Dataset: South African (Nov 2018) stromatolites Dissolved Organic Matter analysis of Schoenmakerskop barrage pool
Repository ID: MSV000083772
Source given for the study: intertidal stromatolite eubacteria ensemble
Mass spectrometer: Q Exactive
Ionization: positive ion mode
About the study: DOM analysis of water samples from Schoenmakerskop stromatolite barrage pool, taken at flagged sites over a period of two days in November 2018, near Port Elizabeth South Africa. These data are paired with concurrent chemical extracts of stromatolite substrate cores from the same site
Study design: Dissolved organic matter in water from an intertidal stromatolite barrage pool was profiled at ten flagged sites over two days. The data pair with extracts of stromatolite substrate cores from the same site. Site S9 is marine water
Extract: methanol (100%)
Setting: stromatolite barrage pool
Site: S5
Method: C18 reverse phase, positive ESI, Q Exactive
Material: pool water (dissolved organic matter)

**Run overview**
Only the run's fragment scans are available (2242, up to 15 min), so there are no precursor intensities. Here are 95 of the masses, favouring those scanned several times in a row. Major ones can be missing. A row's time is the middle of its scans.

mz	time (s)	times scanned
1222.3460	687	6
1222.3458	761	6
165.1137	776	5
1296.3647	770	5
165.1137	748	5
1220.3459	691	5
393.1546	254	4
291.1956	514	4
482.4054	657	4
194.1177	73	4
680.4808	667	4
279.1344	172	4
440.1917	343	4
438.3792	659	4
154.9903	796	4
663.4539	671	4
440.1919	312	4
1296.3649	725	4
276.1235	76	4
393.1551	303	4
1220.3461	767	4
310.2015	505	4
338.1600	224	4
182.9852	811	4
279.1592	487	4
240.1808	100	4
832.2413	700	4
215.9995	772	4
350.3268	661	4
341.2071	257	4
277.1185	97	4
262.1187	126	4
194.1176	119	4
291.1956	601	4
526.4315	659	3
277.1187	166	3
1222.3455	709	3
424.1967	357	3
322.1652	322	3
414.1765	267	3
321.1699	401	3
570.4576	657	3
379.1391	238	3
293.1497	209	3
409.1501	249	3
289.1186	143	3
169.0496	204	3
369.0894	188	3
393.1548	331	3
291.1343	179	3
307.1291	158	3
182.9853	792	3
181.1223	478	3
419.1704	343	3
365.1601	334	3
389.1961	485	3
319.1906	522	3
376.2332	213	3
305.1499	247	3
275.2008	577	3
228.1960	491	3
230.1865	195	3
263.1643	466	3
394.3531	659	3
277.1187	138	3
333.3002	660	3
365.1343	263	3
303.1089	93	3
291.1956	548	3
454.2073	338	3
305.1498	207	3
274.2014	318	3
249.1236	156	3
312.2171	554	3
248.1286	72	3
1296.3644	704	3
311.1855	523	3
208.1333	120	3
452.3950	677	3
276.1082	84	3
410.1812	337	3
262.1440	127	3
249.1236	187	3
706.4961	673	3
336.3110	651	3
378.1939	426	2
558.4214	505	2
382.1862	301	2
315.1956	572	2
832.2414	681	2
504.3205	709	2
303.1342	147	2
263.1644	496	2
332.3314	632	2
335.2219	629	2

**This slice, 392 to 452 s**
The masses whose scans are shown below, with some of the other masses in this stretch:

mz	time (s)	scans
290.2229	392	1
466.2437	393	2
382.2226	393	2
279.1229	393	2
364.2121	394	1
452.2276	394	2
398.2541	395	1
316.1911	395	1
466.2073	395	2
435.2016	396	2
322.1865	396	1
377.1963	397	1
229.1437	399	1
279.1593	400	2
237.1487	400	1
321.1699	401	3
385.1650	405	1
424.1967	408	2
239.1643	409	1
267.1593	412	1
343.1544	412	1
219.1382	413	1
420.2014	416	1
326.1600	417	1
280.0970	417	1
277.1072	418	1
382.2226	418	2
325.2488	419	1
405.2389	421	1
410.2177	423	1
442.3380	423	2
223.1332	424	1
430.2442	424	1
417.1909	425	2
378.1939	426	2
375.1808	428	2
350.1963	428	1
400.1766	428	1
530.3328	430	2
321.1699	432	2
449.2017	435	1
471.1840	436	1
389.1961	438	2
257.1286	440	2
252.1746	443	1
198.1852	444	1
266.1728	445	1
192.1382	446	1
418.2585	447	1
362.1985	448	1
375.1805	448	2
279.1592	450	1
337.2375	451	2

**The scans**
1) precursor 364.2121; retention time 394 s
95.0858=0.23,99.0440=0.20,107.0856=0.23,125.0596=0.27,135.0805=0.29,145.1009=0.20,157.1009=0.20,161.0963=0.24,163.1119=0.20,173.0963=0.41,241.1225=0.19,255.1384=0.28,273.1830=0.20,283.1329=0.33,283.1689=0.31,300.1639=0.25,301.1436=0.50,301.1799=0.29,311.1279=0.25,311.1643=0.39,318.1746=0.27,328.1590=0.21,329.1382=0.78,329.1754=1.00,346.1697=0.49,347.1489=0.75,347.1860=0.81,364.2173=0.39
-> C20H30NO5+; most likely C20H26O5 as [M+NH4]+. No structure assigned.
Peak formulas, by exact mass: 95.0858 = C7H11+ | 99.0440 = C5H7O2+ | 107.0856 = C8H11+ | 125.0596 = C7H9O2+ | 145.1009 = C11H13+ | 157.1009 = C12H13+ | 161.0963 = C11H13O+ | 163.1119 = C11H15O+ | 173.0963 = C12H13O+ | 255.1384 = C17H19O2+ | 283.1329 = C18H19O3+ | 283.1689 = C19H23O2+ | 301.1436 = C18H21O4+ | 301.1799 = C19H25O3+ (loss of CH5NO2) | 311.1643 = C20H23O3+ (loss of 2 H2O + NH3) | 329.1754 = C20H25O4+ (loss of H2O + NH3) | 347.1860 = C20H27O5+ (loss of NH3)

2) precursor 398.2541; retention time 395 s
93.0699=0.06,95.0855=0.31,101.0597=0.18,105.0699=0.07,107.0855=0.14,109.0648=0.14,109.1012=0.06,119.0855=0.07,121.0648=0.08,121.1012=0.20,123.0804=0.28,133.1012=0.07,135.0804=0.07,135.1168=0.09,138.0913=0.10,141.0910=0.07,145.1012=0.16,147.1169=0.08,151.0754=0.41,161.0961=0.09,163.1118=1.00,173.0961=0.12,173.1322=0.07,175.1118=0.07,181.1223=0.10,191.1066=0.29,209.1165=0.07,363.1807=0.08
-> C21H36NO6+; most likely C21H32O6 as [M+NH4]+. No structure assigned.
Peak formulas, by exact mass: 93.0699 = C7H9+ | 95.0855 = C7H11+ | 101.0597 = C5H9O2+ | 105.0699 = C8H9+ | 107.0855 = C8H11+ | 109.0648 = C7H9O+ | 109.1012 = C8H13+ | 119.0855 = C9H11+ | 121.0648 = C8H9O+ | 133.1012 = C10H13+ | 135.1168 = C10H15+ | 141.0910 = C8H13O2+ | 145.1012 = C11H13+ | 147.1169 = C11H15+ | 151.0754 = C9H11O2+ | 161.0961 = C11H13O+ | 163.1118 = C11H15O+ | 173.0961 = C12H13O+ | 173.1322 = C13H17+ | 175.1118 = C12H15O+ | 181.1223 = C11H17O2+ | 191.1066 = C12H15O2+ | 209.1165 = C12H17O3+

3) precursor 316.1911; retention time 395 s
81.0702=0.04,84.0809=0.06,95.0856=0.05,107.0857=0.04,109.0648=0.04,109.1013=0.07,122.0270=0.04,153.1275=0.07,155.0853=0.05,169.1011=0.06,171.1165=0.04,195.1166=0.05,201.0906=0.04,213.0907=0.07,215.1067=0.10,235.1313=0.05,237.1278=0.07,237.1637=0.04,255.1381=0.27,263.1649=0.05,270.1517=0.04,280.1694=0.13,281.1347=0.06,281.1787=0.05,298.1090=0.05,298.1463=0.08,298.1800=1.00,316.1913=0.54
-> C19H26NO3+; most likely C19H25NO3 as [M+H]+. No structure assigned.
Peak formulas, by exact mass: 81.0702 = C6H9+ | 84.0809 = C5H10N+ | 95.0856 = C7H11+ | 107.0857 = C8H11+ | 109.0648 = C7H9O+ | 109.1013 = C8H13+ | 153.1275 = C10H17O+ | 155.0853 = C12H11+ | 169.1011 = C13H13+ | 171.1165 = C13H15+ | 195.1166 = C15H15+ | 201.0906 = C13H13O2+ | 213.0907 = C14H13O2+ | 215.1067 = C14H15O2+ | 237.1278 = C17H17O+ | 237.1637 = C18H21+ (loss of CH5NO3) | 255.1381 = C17H19O2+ (loss of C2H7NO) | 263.1649 = C16H23O3+ (loss of C3H3N) | 280.1694 = C19H22NO+ (loss of 2 H2O) | 298.1800 = C19H24NO2+ (loss of H2O) | 316.1913 = precursor

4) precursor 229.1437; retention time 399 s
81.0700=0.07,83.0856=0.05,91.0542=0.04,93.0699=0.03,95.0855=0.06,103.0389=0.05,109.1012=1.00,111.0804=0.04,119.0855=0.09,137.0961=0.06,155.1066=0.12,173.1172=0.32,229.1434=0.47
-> C12H21O4+; most likely C12H20O4 as [M+H]+. No structure assigned.
Peak formulas, by exact mass: 81.0700 = C6H9+ | 83.0856 = C6H11+ | 91.0542 = C7H7+ | 95.0855 = C7H11+ | 103.0389 = C4H7O3+ | 109.1012 = C8H13+ | 111.0804 = C7H11O+ | 119.0855 = C9H11+ | 137.0961 = C9H13O+ (loss of C3H8O3) | 155.1066 = C9H15O2+ (loss of C3H6O2) | 173.1172 = C9H17O3+ (loss of C3H4O) | 229.1434 = precursor

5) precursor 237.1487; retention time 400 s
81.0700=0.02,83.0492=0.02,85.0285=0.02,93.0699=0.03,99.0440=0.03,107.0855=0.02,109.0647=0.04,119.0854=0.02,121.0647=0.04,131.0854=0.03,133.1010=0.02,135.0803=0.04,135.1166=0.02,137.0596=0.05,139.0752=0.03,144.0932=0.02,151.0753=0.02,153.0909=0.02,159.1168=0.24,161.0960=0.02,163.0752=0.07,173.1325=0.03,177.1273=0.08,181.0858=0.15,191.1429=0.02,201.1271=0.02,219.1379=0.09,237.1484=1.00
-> C14H21O3+; most likely C14H20O3 as [M+H]+. No structure assigned.
Peak formulas, by exact mass: 81.0700 = C6H9+ | 83.0492 = C5H7O+ | 85.0285 = C4H5O2+ | 93.0699 = C7H9+ | 99.0440 = C5H7O2+ | 107.0855 = C8H11+ | 109.0647 = C7H9O+ | 119.0854 = C9H11+ | 121.0647 = C8H9O+ | 131.0854 = C10H11+ | 133.1010 = C10H13+ | 135.1166 = C10H15+ | 137.0596 = C8H9O2+ | 139.0752 = C8H11O2+ (loss of C6H10O) | 151.0753 = C9H11O2+ (loss of C5H10O) | 153.0909 = C9H13O2+ (loss of C5H8O) | 159.1168 = C12H15+ (loss of C2H6O3) | 161.0960 = C11H13O+ (loss of C3H8O2) | 163.0752 = C10H11O2+ (loss of C4H10O) | 173.1325 = C13H17+ (loss of CH2O2 + H2O) | 177.1273 = C12H17O+ (loss of C2H4O2) | 181.0858 = C10H13O3+ (loss of C4H8) | 191.1429 = C13H19O+ (loss of CH2O2) | 201.1271 = C14H17O+ (loss of 2 H2O) | 219.1379 = C14H19O2+ (loss of H2O) | 237.1484 = precursor

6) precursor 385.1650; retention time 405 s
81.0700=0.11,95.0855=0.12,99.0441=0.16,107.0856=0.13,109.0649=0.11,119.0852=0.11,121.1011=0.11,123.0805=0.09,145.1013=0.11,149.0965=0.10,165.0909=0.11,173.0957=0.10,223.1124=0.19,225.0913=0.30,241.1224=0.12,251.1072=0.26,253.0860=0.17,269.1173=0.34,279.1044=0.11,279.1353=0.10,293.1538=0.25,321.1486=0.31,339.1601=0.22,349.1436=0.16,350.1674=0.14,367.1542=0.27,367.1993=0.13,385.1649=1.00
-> Ion formula C22H25O6+; adduct and structure open.
Peak formulas, by exact mass: 81.0700 = C6H9+ | 95.0855 = C7H11+ | 99.0441 = C5H7O2+ | 107.0856 = C8H11+ | 109.0649 = C7H9O+ | 119.0852 = C9H11+ | 145.1013 = C11H13+ | 149.0965 = C10H13O+ | 165.0909 = C10H13O2+ | 173.0957 = C12H13O+ | 223.1124 = C16H15O+ | 225.0913 = C15H13O2+ | 241.1224 = C16H17O2+ | 251.1072 = C17H15O2+ | 253.0860 = C16H13O3+ | 269.1173 = C17H17O3+ | 293.1538 = C20H21O2+ (loss of C2H4O4) | 321.1486 = C21H21O3+ (loss of CH2O2 + H2O) | 349.1436 = C22H21O4+ (loss of 2 H2O) | 367.1542 = C22H23O5+ (loss of H2O) | 385.1649 = precursor

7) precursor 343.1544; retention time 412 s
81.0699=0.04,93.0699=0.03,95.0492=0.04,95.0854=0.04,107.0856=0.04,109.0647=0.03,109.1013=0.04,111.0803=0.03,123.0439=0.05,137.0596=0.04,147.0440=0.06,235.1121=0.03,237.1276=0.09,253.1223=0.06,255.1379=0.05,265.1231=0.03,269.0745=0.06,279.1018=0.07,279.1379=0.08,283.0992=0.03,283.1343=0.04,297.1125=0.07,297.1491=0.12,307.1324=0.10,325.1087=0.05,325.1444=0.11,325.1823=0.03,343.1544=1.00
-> Ion formula C20H23O5+; adduct and structure open.
Peak formulas, by exact mass: 81.0699 = C6H9+ | 93.0699 = C7H9+ | 95.0492 = C6H7O+ | 95.0854 = C7H11+ | 107.0856 = C8H11+ | 109.0647 = C7H9O+ | 109.1013 = C8H13+ | 111.0803 = C7H11O+ | 123.0439 = C7H7O2+ | 137.0596 = C8H9O2+ | 147.0440 = C9H7O2+ | 235.1121 = C17H15O+ | 237.1276 = C17H17O+ | 253.1223 = C17H17O2+ (loss of C3H6O3) | 255.1379 = C17H19O2+ (loss of C3H4O3) | 265.1231 = C18H17O2+ (loss of C2H6O3) | 279.1018 = C18H15O3+ | 279.1379 = C19H19O2+ (loss of CH2O2 + H2O) | 297.1125 = C18H17O4+ (loss of C2H6O) | 297.1491 = C19H21O3+ (loss of CH2O2) | 307.1324 = C20H19O3+ (loss of 2 H2O) | 343.1544 = precursor

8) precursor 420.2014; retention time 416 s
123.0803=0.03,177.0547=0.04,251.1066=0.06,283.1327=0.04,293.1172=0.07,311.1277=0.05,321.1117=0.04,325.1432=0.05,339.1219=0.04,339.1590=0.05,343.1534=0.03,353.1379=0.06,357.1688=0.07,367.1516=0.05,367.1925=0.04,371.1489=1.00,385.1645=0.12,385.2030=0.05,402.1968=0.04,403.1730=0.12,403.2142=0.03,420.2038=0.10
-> C22H30NO7+; most likely C22H26O7 as [M+NH4]+. No structure assigned.
Peak formulas, by exact mass: 283.1327 = C18H19O3+ | 293.1172 = C19H17O3+ | 311.1277 = C19H19O4+ | 321.1117 = C20H17O4+ | 325.1432 = C20H21O4+ | 339.1590 = C21H23O4+ | 353.1379 = C21H21O5+ | 357.1688 = C21H25O5+ (loss of CH5NO2) | 371.1489 = C21H23O6+ | 385.1645 = C22H25O6+ (loss of H2O + NH3) | 420.2038 = precursor

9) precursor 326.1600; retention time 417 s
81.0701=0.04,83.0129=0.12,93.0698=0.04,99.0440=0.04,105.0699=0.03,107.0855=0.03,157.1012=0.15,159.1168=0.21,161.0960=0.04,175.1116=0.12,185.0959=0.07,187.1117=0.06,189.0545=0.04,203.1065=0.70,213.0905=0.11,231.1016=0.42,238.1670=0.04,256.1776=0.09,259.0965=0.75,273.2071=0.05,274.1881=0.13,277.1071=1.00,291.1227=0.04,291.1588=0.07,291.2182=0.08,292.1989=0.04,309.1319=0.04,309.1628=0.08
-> C16H24NO6+; most likely C16H20O6 as [M+NH4]+. No structure assigned.
Peak formulas, by exact mass: 83.0129 = C4H3O2+ | 157.1012 = C12H13+ | 159.1168 = C12H15+ | 161.0960 = C11H13O+ | 175.1116 = C12H15O+ | 185.0959 = C13H13O+ | 187.1117 = C13H15O+ | 203.1065 = C13H15O2+ | 213.0905 = C14H13O2+ | 231.1016 = C14H15O3+ | 259.0965 = C15H15O4+ | 277.1071 = C15H17O5+ | 291.1227 = C16H19O5+ (loss of H2O + NH3)
Ranked candidates for C16H20O6 [M+NH4]+: 0.23 COC1OC(=O)CC2C3CCCC4(C)C(=O)OC(C34)C3OC123 | 0.03 COC1OC(=O)C=C2C3CCCC4(C)C(=O)OC(C(O)C21)C34 | 0.74 not listed

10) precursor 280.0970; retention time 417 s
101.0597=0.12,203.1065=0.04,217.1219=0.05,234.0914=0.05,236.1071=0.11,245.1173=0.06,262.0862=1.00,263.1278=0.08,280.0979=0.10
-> C17H14NO3+; most likely C17H13NO3 as [M+H]+. No structure assigned.
Peak formulas, by exact mass: 234.0914 = C16H12NO+ (loss of CH2O2) | 236.1071 = C16H14NO+ (loss of CO2) | 262.0862 = C17H12NO2+ (loss of H2O) | 280.0979 = precursor

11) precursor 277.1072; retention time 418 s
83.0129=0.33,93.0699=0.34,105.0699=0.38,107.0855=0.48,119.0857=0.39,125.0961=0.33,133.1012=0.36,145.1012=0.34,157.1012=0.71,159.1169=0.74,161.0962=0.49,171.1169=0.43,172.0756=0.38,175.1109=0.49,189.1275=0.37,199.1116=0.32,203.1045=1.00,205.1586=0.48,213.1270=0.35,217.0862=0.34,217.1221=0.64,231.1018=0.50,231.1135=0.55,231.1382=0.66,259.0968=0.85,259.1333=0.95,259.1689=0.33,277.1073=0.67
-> Ion formula C15H17O5+; adduct and structure open.
Peak formulas, by exact mass: 83.0129 = C4H3O2+ | 93.0699 = C7H9+ | 105.0699 = C8H9+ | 107.0855 = C8H11+ | 119.0857 = C9H11+ | 125.0961 = C8H13O+ | 133.1012 = C10H13+ | 145.1012 = C11H13+ | 157.1012 = C12H13+ | 159.1169 = C12H15+ | 161.0962 = C11H13O+ | 171.1169 = C13H15+ | 175.1109 = C12H15O+ | 189.1275 = C13H17O+ (loss of C2O4) | 199.1116 = C14H15O+ (loss of CH2O4) | 217.0862 = C13H13O3+ (loss of C2H4O2) | 231.1018 = C14H15O3+ (loss of CH2O2) | 259.0968 = C15H15O4+ (loss of H2O) | 277.1073 = precursor

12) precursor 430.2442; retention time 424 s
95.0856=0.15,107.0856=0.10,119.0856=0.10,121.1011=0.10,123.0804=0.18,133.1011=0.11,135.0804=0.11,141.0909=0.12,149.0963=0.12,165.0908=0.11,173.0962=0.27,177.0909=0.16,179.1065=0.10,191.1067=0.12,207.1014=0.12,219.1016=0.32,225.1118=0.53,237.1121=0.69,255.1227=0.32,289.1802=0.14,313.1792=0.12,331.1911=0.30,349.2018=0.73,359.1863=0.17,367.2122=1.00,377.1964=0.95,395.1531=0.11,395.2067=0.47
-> C21H36NO8+; most likely C21H32O8 as [M+NH4]+. No structure assigned.
Peak formulas, by exact mass: 95.0856 = C7H11+ | 107.0856 = C8H11+ | 119.0856 = C9H11+ | 133.1011 = C10H13+ | 141.0909 = C8H13O2+ | 149.0963 = C10H13O+ | 165.0908 = C10H13O2+ | 173.0962 = C12H13O+ | 177.0909 = C11H13O2+ | 179.1065 = C11H15O2+ | 191.1067 = C12H15O2+ | 207.1014 = C12H15O3+ | 219.1016 = C13H15O3+ | 225.1118 = C12H17O4+ | 237.1121 = C13H17O4+ | 255.1227 = C13H19O5+ | 289.1802 = C18H25O3+ | 313.1792 = C20H25O3+ | 331.1911 = C20H27O4+ | 349.2018 = C20H29O5+ | 367.2122 = C20H31O6+ (loss of CH5NO2) | 377.1964 = C21H29O6+ (loss of 2 H2O + NH3) | 395.2067 = C21H31O7+ (loss of H2O + NH3)

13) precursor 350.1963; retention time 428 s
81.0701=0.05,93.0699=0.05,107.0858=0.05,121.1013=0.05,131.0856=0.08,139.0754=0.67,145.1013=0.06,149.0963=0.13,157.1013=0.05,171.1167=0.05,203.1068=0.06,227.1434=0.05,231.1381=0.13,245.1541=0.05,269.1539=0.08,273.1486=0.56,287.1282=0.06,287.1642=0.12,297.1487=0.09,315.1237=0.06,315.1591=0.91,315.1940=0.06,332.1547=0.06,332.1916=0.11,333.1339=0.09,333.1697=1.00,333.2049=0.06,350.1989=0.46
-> C19H28NO5+; most likely C19H24O5 as [M+NH4]+. No structure assigned.
Peak formulas, by exact mass: 81.0701 = C6H9+ | 93.0699 = C7H9+ | 107.0858 = C8H11+ | 131.0856 = C10H11+ | 139.0754 = C8H11O2+ | 145.1013 = C11H13+ | 149.0963 = C10H13O+ | 157.1013 = C12H13+ | 171.1167 = C13H15+ | 203.1068 = C13H15O2+ | 227.1434 = C16H19O+ | 231.1381 = C15H19O2+ | 245.1541 = C16H21O2+ | 269.1539 = C18H21O2+ | 273.1486 = C17H21O3+ (loss of C2H7NO2) | 287.1282 = C17H19O4+ | 287.1642 = C18H23O3+ (loss of CH5NO2) | 297.1487 = C19H21O3+ (loss of 2 H2O + NH3) | 315.1591 = C19H23O4+ (loss of H2O + NH3) | 333.1697 = C19H25O5+ (loss of NH3) | 350.1989 = precursor

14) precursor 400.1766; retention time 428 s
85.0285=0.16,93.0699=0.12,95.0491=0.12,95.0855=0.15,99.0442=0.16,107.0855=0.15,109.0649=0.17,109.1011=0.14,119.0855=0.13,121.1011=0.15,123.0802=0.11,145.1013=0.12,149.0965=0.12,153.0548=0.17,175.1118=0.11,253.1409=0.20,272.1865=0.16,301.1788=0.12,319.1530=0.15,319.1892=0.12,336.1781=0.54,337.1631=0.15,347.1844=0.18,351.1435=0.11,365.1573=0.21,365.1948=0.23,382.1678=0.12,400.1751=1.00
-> C17H31NNaO6S+; most likely C17H31NO6S as [M+Na]+. No structure assigned.
Peak formulas, by exact mass: 85.0285 = C4H5O2+ | 93.0699 = C7H9+ | 95.0491 = C6H7O+ | 95.0855 = C7H11+ | 99.0442 = C5H7O2+ | 107.0855 = C8H11+ | 109.0649 = C7H9O+ | 109.1011 = C8H13+ | 119.0855 = C9H11+ | 145.1013 = C11H13+ | 149.0965 = C10H13O+ | 153.0548 = C8H9O3+ | 175.1118 = C12H15O+ | 253.1409 = C12H22NaO4+ | 272.1865 = C14H26NO4+ | 336.1781 = C16H27NNaO5+ (loss of CH4OS) | 337.1631 = C16H26NaO6+ (loss of CH5NS) | 400.1751 = precursor

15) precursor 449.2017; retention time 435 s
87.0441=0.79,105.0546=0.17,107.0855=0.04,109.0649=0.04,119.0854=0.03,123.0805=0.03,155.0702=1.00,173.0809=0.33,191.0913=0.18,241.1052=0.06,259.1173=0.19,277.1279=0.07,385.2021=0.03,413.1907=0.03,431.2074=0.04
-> Ion formula C20H33O11+; adduct and structure open.
Peak formulas, by exact mass: 87.0441 = C4H7O2+ | 105.0546 = C4H9O3+ | 155.0702 = C8H11O3+ | 173.0809 = C8H13O4+ | 191.0913 = C8H15O5+ | 259.1173 = C12H19O6+ | 277.1279 = C12H21O7+

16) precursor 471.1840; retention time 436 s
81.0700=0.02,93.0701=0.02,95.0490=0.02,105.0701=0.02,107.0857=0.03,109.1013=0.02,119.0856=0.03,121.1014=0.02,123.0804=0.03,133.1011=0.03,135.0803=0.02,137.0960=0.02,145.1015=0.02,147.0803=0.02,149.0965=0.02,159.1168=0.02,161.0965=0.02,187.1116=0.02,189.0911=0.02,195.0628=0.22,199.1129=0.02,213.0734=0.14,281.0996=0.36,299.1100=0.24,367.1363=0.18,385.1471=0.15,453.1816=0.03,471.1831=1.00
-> Likely CC(O)CC(=O)OC(C)CC(=O)OC(C)CC(=O)OC(C)CC(=O)OC(C)CC(=O)O (C20H32O11, [M+Na]+). Likely class: Carboxylic acids and derivatives.
Peak formulas, by exact mass: 81.0700 = C6H9+ | 93.0701 = C7H9+ | 95.0490 = C6H7O+ | 105.0701 = C8H9+ | 107.0857 = C8H11+ | 109.1013 = C8H13+ | 119.0856 = C9H11+ | 133.1011 = C10H13+ | 137.0960 = C9H13O+ | 145.1015 = C11H13+ | 147.0803 = C10H11O+ | 149.0965 = C10H13O+ | 159.1168 = C12H15+ | 161.0965 = C11H13O+ | 187.1116 = C13H15O+ | 189.0911 = C12H13O2+ | 195.0628 = C8H12NaO4+ | 213.0734 = C8H14NaO5+ | 281.0996 = C12H18NaO6+ | 299.1100 = C12H20NaO7+ | 367.1363 = C16H24NaO8+ | 385.1471 = C16H26NaO9+ (loss of C4H6O2) | 471.1831 = precursor
Ranked candidates for C20H32O11 [M+Na]+: 0.75 CC(O)CC(=O)OC(C)CC(=O)OC(C)CC(=O)OC(C)CC(=O)OC(C)CC(=O)O | 0.25 not listed

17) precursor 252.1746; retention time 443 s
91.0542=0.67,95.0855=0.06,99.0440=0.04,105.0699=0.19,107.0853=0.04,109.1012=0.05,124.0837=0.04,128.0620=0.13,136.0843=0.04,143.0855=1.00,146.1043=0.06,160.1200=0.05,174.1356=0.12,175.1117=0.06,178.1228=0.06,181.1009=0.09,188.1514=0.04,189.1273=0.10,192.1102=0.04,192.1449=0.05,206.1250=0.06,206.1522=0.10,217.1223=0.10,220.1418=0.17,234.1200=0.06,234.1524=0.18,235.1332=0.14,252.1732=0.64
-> Ion formula C18H22N+; adduct and structure open.
Peak formulas, by exact mass: 91.0542 = C7H7+ | 95.0855 = C7H11+ | 105.0699 = C8H9+ | 109.1012 = C8H13+ | 128.0620 = C10H8+• | 143.0855 = C11H11+ | 181.1009 = C14H13+ (loss of C4H9N) | 252.1732 = precursor

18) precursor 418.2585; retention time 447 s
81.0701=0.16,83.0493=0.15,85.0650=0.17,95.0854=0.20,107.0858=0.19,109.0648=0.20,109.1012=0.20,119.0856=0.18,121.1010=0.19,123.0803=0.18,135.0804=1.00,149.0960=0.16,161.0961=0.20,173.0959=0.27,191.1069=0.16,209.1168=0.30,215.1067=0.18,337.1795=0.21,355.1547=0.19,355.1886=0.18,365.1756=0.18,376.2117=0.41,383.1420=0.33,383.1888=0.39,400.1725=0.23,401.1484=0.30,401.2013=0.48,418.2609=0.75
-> Best ion formula, uncertain: C24H36NO5+.
Peak formulas, by exact mass: 81.0701 = C6H9+ | 83.0493 = C5H7O+ | 85.0650 = C5H9O+ | 95.0854 = C7H11+ | 107.0858 = C8H11+ | 109.0648 = C7H9O+ | 109.1012 = C8H13+ | 119.0856 = C9H11+ | 149.0960 = C10H13O+ | 161.0961 = C11H13O+ | 173.0959 = C12H13O+ | 191.1069 = C12H15O2+ | 209.1168 = C12H17O3+ | 215.1067 = C14H15O2+ | 337.1795 = C22H25O3+ | 376.2117 = C21H30NO5+ (loss of C3H6) | 418.2609 = precursor

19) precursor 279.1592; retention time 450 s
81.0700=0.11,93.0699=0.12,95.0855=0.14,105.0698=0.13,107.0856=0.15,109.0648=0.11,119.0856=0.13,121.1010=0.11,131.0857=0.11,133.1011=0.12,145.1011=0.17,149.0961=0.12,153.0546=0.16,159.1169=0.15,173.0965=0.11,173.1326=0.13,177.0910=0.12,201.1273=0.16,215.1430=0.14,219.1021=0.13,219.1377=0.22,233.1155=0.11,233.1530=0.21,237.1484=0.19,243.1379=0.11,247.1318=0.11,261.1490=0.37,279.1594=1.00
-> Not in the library, but it fragments like parthenolide (C=C1C(=O)OC2C1CCC(C)=CCCC1(C)OC21) offset by +30.0106 = +CH2O. Ion C16H23O4+, neutral C16H22O4. The link is tentative.
Peak formulas, by exact mass: 81.0700 = C6H9+ | 93.0699 = C7H9+ | 95.0855 = C7H11+ | 105.0698 = C8H9+ | 107.0856 = C8H11+ | 109.0648 = C7H9O+ | 119.0856 = C9H11+ | 131.0857 = C10H11+ | 133.1011 = C10H13+ | 145.1011 = C11H13+ | 149.0961 = C10H13O+ | 159.1169 = C12H15+ | 173.0965 = C12H13O+ | 177.0910 = C11H13O2+ | 201.1273 = C14H17O+ (loss of C2H6O3) | 215.1430 = C15H19O+ (loss of CH2O2 + H2O) | 219.1021 = C13H15O3+ (loss of C3H8O) | 219.1377 = C14H19O2+ (loss of C2H4O2) | 233.1530 = C15H21O2+ (loss of CH2O2) | 243.1379 = C16H19O2+ (loss of 2 H2O) | 261.1490 = C16H21O3+ (loss of H2O) | 279.1594 = precursor

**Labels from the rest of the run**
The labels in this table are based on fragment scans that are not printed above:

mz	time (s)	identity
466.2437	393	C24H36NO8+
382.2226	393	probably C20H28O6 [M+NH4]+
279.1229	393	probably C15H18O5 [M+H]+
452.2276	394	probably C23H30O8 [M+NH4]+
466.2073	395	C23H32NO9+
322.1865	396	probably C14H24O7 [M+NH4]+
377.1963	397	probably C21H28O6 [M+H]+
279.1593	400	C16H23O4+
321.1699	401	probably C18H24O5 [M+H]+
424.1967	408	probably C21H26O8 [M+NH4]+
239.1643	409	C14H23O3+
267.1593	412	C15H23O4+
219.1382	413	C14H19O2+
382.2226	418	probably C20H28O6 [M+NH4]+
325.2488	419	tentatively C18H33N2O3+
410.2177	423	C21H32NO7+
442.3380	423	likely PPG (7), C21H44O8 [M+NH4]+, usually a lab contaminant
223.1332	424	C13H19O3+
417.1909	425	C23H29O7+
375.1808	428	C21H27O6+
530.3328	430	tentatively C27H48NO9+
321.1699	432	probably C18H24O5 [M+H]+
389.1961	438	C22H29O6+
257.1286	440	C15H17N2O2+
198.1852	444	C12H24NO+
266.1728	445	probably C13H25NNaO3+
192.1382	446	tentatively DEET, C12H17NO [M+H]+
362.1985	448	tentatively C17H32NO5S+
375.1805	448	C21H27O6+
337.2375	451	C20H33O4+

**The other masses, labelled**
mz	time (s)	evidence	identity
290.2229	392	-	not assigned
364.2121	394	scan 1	probably C20H26O5 [M+NH4]+
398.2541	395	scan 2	probably C21H32O6 [M+NH4]+
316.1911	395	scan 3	probably C19H25NO3 [M+H]+
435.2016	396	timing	probably [M+H]+ of the molecule that gives 452.2276 (C23H30O8)
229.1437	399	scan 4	probably C12H20O4 [M+H]+
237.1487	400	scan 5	probably C14H20O3 [M+H]+
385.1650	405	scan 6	C22H25O6+
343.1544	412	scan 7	C20H23O5+
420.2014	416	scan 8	probably C22H26O7 [M+NH4]+
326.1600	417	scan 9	probably C16H20O6 [M+NH4]+
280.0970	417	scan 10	probably C17H13NO3 [M+H]+
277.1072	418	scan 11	C15H17O5+
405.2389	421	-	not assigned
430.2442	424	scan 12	probably C21H32O8 [M+NH4]+
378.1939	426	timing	probably [M+H]+ of the molecule that gives 400.1766 (C17H31NO6S)
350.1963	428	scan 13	probably C19H24O5 [M+NH4]+
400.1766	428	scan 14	probably C17H31NO6S [M+Na]+
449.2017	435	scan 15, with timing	probably [M+H]+ of the molecule that gives 471.1840 (C20H32O11)
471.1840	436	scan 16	likely CC(O)CC(=O)OC(C)CC(=O)OC(C)CC(=O)OC(C)CC(=O)OC(C)CC(=O)O, C20H32O11 [M+Na]+
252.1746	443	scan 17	C18H22N+
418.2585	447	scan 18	tentatively C24H36NO5+
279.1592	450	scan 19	C16H23O4+

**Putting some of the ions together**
- At 394 s, 2 masses probably come from one molecule, C23H30O8: 452.2276 [M+NH4]+ and 435.2016 [M+H]+.
- At 428 s, 2 masses probably come from one molecule, C17H31NO6S: 400.1766 [M+Na]+ and 378.1939 [M+H]+.
- At 436 s, 2 masses probably come from one molecule, likely CC(O)CC(=O)OC(C)CC(=O)OC(C)CC(=O)OC(C)CC(=O)OC(C)CC(=O)O (C20H32O11): 471.1840 [M+Na]+ and 449.2017 [M+H]+.